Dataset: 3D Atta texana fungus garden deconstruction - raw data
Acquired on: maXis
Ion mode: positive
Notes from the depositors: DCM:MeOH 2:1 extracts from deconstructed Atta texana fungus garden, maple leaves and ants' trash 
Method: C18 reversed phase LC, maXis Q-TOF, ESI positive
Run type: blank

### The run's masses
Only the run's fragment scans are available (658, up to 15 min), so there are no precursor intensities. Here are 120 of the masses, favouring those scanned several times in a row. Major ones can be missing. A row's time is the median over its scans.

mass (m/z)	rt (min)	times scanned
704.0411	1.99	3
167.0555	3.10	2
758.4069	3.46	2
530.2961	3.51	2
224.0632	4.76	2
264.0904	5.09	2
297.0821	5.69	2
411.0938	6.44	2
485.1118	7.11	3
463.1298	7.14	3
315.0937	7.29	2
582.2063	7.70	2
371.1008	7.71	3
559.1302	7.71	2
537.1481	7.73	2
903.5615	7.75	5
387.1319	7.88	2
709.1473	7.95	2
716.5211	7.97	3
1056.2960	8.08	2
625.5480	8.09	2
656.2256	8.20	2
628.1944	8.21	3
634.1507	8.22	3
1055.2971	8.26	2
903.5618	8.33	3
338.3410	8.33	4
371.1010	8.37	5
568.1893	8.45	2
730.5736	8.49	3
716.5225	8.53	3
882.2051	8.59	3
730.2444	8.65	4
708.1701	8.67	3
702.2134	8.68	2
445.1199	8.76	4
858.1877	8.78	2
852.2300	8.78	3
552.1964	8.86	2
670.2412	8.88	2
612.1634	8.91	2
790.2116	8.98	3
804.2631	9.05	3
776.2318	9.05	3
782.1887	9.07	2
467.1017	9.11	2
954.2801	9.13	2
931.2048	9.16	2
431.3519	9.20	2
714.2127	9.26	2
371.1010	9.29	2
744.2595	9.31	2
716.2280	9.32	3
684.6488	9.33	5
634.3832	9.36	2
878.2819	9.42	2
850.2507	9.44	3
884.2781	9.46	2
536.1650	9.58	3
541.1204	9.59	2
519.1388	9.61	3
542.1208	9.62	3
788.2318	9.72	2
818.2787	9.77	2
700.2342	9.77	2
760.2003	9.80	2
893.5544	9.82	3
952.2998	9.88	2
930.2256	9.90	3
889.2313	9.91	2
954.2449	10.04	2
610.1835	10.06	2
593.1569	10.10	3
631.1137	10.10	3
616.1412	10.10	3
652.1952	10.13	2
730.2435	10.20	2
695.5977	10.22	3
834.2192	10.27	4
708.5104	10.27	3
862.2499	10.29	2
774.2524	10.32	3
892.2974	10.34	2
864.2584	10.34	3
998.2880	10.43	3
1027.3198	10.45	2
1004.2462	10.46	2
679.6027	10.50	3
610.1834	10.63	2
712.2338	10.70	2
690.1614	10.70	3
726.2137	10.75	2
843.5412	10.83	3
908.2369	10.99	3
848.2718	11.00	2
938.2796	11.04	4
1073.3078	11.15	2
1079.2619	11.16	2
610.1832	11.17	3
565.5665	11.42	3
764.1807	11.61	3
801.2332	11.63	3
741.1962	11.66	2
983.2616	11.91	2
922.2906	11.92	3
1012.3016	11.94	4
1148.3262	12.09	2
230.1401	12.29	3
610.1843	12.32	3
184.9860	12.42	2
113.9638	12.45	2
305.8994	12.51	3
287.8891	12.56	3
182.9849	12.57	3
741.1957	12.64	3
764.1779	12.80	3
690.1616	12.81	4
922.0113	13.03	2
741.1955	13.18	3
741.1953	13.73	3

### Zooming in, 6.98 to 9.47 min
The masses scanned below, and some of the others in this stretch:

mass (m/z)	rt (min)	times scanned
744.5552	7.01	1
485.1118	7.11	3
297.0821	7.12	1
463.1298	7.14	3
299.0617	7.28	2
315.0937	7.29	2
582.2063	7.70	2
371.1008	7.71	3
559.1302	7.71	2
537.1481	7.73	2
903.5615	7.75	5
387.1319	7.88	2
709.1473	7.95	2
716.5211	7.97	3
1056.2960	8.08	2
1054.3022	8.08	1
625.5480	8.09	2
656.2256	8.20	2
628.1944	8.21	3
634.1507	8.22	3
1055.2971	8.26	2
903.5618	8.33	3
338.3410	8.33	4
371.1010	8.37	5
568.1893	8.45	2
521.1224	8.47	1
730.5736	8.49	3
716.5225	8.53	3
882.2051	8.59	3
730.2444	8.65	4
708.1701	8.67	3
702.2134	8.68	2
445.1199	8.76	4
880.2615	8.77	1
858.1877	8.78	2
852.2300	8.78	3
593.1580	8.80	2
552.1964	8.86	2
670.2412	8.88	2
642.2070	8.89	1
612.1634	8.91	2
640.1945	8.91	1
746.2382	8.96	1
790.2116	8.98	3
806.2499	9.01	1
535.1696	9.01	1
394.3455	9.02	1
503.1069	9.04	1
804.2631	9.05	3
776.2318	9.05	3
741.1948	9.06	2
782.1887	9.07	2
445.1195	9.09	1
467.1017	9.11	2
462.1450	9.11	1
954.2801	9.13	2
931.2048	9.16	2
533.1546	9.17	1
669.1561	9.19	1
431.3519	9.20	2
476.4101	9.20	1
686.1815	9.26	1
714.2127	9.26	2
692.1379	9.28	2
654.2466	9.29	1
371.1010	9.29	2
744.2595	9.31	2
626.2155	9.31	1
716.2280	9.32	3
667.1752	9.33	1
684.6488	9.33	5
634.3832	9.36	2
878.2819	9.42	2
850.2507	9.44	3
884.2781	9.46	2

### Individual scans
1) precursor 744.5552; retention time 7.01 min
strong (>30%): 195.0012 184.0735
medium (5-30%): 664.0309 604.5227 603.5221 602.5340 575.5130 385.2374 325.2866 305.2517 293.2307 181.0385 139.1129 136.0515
Ion formula probably C41H79NO8P+. A better scan would help confirm this.
Peak formulas, by exact mass:
- 575.5130: C34H72O4P+
- 385.2374: C24H33O4+
- 293.2307: C15H33O5+
- 184.0735: C5H15NO4P+

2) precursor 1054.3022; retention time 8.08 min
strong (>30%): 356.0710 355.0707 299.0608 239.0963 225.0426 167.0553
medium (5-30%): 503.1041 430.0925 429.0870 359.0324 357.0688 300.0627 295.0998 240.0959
Likely siloxane background ion.

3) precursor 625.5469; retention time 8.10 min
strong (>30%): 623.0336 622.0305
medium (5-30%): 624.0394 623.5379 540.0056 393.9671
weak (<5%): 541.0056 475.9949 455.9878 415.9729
The ion is C37H73N2O5+. Much of the strong signal is not assigned to this ion.

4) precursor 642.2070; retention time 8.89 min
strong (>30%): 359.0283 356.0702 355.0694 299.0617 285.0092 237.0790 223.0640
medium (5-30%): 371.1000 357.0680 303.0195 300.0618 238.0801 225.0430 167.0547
Likely siloxane background ion.

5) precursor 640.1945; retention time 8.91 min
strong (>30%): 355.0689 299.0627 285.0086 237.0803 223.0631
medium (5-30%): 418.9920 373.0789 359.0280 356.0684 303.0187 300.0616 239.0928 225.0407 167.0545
Likely siloxane background ion.

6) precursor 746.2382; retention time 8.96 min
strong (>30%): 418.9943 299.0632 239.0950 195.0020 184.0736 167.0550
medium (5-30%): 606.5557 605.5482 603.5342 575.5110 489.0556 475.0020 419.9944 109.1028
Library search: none. Formula: undetermined.

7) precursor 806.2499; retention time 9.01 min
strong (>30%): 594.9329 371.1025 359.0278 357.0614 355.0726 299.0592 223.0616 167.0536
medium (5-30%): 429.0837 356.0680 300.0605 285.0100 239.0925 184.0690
Likely siloxane background ion.

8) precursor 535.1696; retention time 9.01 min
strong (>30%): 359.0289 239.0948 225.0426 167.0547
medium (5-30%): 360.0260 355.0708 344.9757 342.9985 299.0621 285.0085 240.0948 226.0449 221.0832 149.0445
Likely siloxane background ion.

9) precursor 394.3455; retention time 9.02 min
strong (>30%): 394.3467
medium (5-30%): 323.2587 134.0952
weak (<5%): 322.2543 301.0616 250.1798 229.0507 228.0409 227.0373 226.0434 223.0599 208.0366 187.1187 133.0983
Ion formula probably C28H44N+.

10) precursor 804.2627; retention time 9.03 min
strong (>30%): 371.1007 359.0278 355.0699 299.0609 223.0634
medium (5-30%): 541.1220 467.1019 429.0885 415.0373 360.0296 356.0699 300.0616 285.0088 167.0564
Likely siloxane background ion.

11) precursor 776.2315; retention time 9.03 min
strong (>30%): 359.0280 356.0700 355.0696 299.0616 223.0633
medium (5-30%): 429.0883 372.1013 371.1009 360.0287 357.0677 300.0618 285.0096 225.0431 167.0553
Likely siloxane background ion.

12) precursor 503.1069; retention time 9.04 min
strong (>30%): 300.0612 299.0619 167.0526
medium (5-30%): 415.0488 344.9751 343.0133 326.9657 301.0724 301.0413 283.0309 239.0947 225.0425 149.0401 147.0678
Likely siloxane background ion.

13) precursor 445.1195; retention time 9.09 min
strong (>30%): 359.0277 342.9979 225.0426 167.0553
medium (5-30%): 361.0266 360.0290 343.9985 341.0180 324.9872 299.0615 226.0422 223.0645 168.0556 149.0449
Likely siloxane background ion.

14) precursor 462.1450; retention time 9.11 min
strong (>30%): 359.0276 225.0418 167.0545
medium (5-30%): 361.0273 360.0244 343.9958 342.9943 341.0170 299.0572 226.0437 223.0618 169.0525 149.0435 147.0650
Likely siloxane background ion.

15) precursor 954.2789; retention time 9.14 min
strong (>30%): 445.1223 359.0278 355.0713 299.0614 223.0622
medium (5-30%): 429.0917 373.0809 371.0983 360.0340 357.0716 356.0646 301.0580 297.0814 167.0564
Likely siloxane background ion.

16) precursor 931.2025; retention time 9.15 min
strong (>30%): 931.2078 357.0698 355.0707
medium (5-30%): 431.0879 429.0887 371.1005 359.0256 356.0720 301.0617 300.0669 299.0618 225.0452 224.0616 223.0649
Likely siloxane background ion.

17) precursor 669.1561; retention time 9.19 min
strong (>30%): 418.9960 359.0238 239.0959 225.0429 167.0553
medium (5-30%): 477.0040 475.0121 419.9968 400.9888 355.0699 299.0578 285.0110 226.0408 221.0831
Likely siloxane background ion.

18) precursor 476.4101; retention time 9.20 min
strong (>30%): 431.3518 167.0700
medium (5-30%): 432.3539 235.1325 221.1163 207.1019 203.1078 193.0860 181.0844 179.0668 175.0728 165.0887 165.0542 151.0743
Ion formula probably C30H54NO3+. A better scan would help confirm this.
Peak formulas, by exact mass:
- 431.3518: C28H47O3+
- 235.1325: C14H19O3+
- 221.1163: C13H17O3+
- 207.1019: C12H15O3+
- 193.0860: C11H13O3+
- 167.0700: C9H11O3+
- 165.0542: C9H9O3+
- 151.0743: C9H11O2+

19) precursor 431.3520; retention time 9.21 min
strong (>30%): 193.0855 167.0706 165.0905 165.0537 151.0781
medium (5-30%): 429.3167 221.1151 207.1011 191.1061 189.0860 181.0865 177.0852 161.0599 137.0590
Ion formula probably C28H47O3+.
Peak formulas, by exact mass:
- 207.1011: C12H15O3+
- 193.0855: C11H13O3+
- 191.1061: C12H15O2+
- 181.0865: C10H13O3+
- 167.0706: C9H11O3+
- 165.0905: C10H13O2+
- 165.0537: C9H9O3+
- 161.0599: C10H9O2+
- 137.0590: C8H9O2+
Possible structures for C28H46O3 [M+H]+ (probability):
- CC1=C(C)C2=C(CCC(C)(CCCC(C)CCCC(C)CCCC(C)C)O2)C(=O)C1=O: 11%
- CC(=CCC1=C(O)C(C)=C(C)C(=O)C1=O)CCCC(C)CCCC(C)CCCC(C)C: 6%
- Cc1c(O)cc2c(c1C)OC(C)(CCCC(C)CCCC(C)CCCC(C)C)CC2=O: 5%
- Cc1c(O)cc2c(c1C=O)OC(C)(CCCC(C)CCCC(C)CCCC(C)C)CC2: 3%
- other: 75%

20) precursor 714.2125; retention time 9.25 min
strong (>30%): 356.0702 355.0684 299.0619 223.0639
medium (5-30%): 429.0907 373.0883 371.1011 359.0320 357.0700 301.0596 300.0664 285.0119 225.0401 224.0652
Likely siloxane background ion.

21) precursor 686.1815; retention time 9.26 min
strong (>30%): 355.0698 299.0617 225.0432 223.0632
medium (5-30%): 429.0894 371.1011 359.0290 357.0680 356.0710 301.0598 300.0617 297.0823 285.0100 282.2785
Likely siloxane background ion.

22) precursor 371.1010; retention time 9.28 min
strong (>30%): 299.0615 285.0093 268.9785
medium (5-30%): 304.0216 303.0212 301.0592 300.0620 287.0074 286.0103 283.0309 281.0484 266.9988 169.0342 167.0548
Likely siloxane background ion.

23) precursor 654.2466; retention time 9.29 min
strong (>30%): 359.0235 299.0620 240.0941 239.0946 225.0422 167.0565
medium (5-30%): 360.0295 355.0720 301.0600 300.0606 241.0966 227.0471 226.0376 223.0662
Likely siloxane background ion. A better scan would help confirm this.

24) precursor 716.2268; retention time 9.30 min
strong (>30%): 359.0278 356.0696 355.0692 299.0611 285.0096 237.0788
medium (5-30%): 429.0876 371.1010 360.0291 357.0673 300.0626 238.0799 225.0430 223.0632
Likely siloxane background ion.

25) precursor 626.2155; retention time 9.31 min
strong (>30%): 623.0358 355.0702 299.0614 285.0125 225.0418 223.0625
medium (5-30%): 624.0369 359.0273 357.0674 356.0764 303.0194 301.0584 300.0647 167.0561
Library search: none. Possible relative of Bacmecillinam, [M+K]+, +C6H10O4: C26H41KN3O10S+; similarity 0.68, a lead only. Formula: undetermined.

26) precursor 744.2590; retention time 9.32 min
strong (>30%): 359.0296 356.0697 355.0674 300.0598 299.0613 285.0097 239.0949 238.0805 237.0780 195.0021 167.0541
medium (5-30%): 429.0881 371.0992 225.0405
Likely siloxane background ion.

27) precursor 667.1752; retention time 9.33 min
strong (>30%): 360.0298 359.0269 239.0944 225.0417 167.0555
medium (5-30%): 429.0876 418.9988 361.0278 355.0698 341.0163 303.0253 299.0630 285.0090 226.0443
Likely siloxane background ion.

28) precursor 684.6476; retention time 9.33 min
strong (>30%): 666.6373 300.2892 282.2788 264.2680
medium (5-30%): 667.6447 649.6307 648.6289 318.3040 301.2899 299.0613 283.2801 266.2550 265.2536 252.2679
A weak lead: Cer 42:0;O4, C42H85NO5, [M+H]+.
Peak formulas, by exact mass:
- 666.6373: C42H84NO4+
- 648.6289: C42H82NO3+
- 300.2892: C18H38NO2+
- 282.2788: C18H36NO+
- 265.2536: C18H33O+
- 264.2680: C18H34N+
- 252.2679: C17H34N+

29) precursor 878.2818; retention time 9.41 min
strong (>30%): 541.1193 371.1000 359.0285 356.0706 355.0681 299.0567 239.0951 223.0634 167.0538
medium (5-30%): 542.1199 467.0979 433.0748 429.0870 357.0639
Likely siloxane background ion.

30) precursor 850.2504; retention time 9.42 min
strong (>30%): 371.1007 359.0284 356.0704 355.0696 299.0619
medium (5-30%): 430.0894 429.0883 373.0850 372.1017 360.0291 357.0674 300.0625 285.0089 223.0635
Likely siloxane background ion.

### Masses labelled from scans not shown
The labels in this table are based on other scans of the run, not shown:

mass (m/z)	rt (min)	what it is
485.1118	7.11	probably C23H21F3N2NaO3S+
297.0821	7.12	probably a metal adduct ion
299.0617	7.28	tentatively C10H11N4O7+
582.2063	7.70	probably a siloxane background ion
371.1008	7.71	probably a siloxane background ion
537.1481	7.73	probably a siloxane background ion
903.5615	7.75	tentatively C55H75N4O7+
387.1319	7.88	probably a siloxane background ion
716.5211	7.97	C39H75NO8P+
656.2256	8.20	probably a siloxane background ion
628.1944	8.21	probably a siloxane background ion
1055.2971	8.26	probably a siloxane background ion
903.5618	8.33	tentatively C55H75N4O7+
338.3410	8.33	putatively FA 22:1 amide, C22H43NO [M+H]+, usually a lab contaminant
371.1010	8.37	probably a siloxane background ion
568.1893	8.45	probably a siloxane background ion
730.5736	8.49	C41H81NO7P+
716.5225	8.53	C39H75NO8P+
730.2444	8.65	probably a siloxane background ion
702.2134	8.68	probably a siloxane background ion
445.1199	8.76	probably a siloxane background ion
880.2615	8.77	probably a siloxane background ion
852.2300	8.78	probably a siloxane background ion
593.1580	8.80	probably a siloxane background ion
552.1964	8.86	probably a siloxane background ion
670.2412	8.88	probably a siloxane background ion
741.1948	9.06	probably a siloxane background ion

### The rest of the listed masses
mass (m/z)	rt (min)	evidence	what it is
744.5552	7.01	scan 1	tentatively C41H79NO8P+
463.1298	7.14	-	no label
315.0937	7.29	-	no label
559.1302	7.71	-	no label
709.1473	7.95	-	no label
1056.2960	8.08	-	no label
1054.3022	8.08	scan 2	probably a siloxane background ion
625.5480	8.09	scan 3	probably C37H73N2O5+ (the spectrum may be mixed)
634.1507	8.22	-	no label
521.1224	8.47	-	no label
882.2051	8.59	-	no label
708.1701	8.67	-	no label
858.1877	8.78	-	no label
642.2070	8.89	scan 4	probably a siloxane background ion
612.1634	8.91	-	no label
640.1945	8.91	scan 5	probably a siloxane background ion
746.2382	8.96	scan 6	no label
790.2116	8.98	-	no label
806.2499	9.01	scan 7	probably a siloxane background ion
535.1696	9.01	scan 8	probably a siloxane background ion
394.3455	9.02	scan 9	tentatively C28H44N+
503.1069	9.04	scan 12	probably a siloxane background ion
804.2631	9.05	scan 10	probably a siloxane background ion
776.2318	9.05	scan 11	probably a siloxane background ion
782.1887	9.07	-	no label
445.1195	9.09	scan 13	probably a siloxane background ion
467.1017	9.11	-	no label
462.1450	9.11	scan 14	probably a siloxane background ion
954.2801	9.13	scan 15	probably a siloxane background ion
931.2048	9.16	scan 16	probably a siloxane background ion
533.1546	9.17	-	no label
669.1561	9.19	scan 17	probably a siloxane background ion
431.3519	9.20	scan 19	tentatively C28H47O3+
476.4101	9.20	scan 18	tentatively C30H54NO3+
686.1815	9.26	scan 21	probably a siloxane background ion
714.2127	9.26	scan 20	probably a siloxane background ion
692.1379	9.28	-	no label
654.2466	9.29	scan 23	probably a siloxane background ion
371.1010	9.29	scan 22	probably a siloxane background ion
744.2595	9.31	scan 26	probably a siloxane background ion
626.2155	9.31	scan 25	no label
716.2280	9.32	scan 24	probably a siloxane background ion
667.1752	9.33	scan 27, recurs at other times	probably a siloxane background ion (perhaps background, or a peak's tail)
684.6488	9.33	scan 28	tentatively Cer 42:0;O4, C42H85NO5 [M+H]+
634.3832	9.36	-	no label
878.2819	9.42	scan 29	probably a siloxane background ion
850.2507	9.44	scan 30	probably a siloxane background ion
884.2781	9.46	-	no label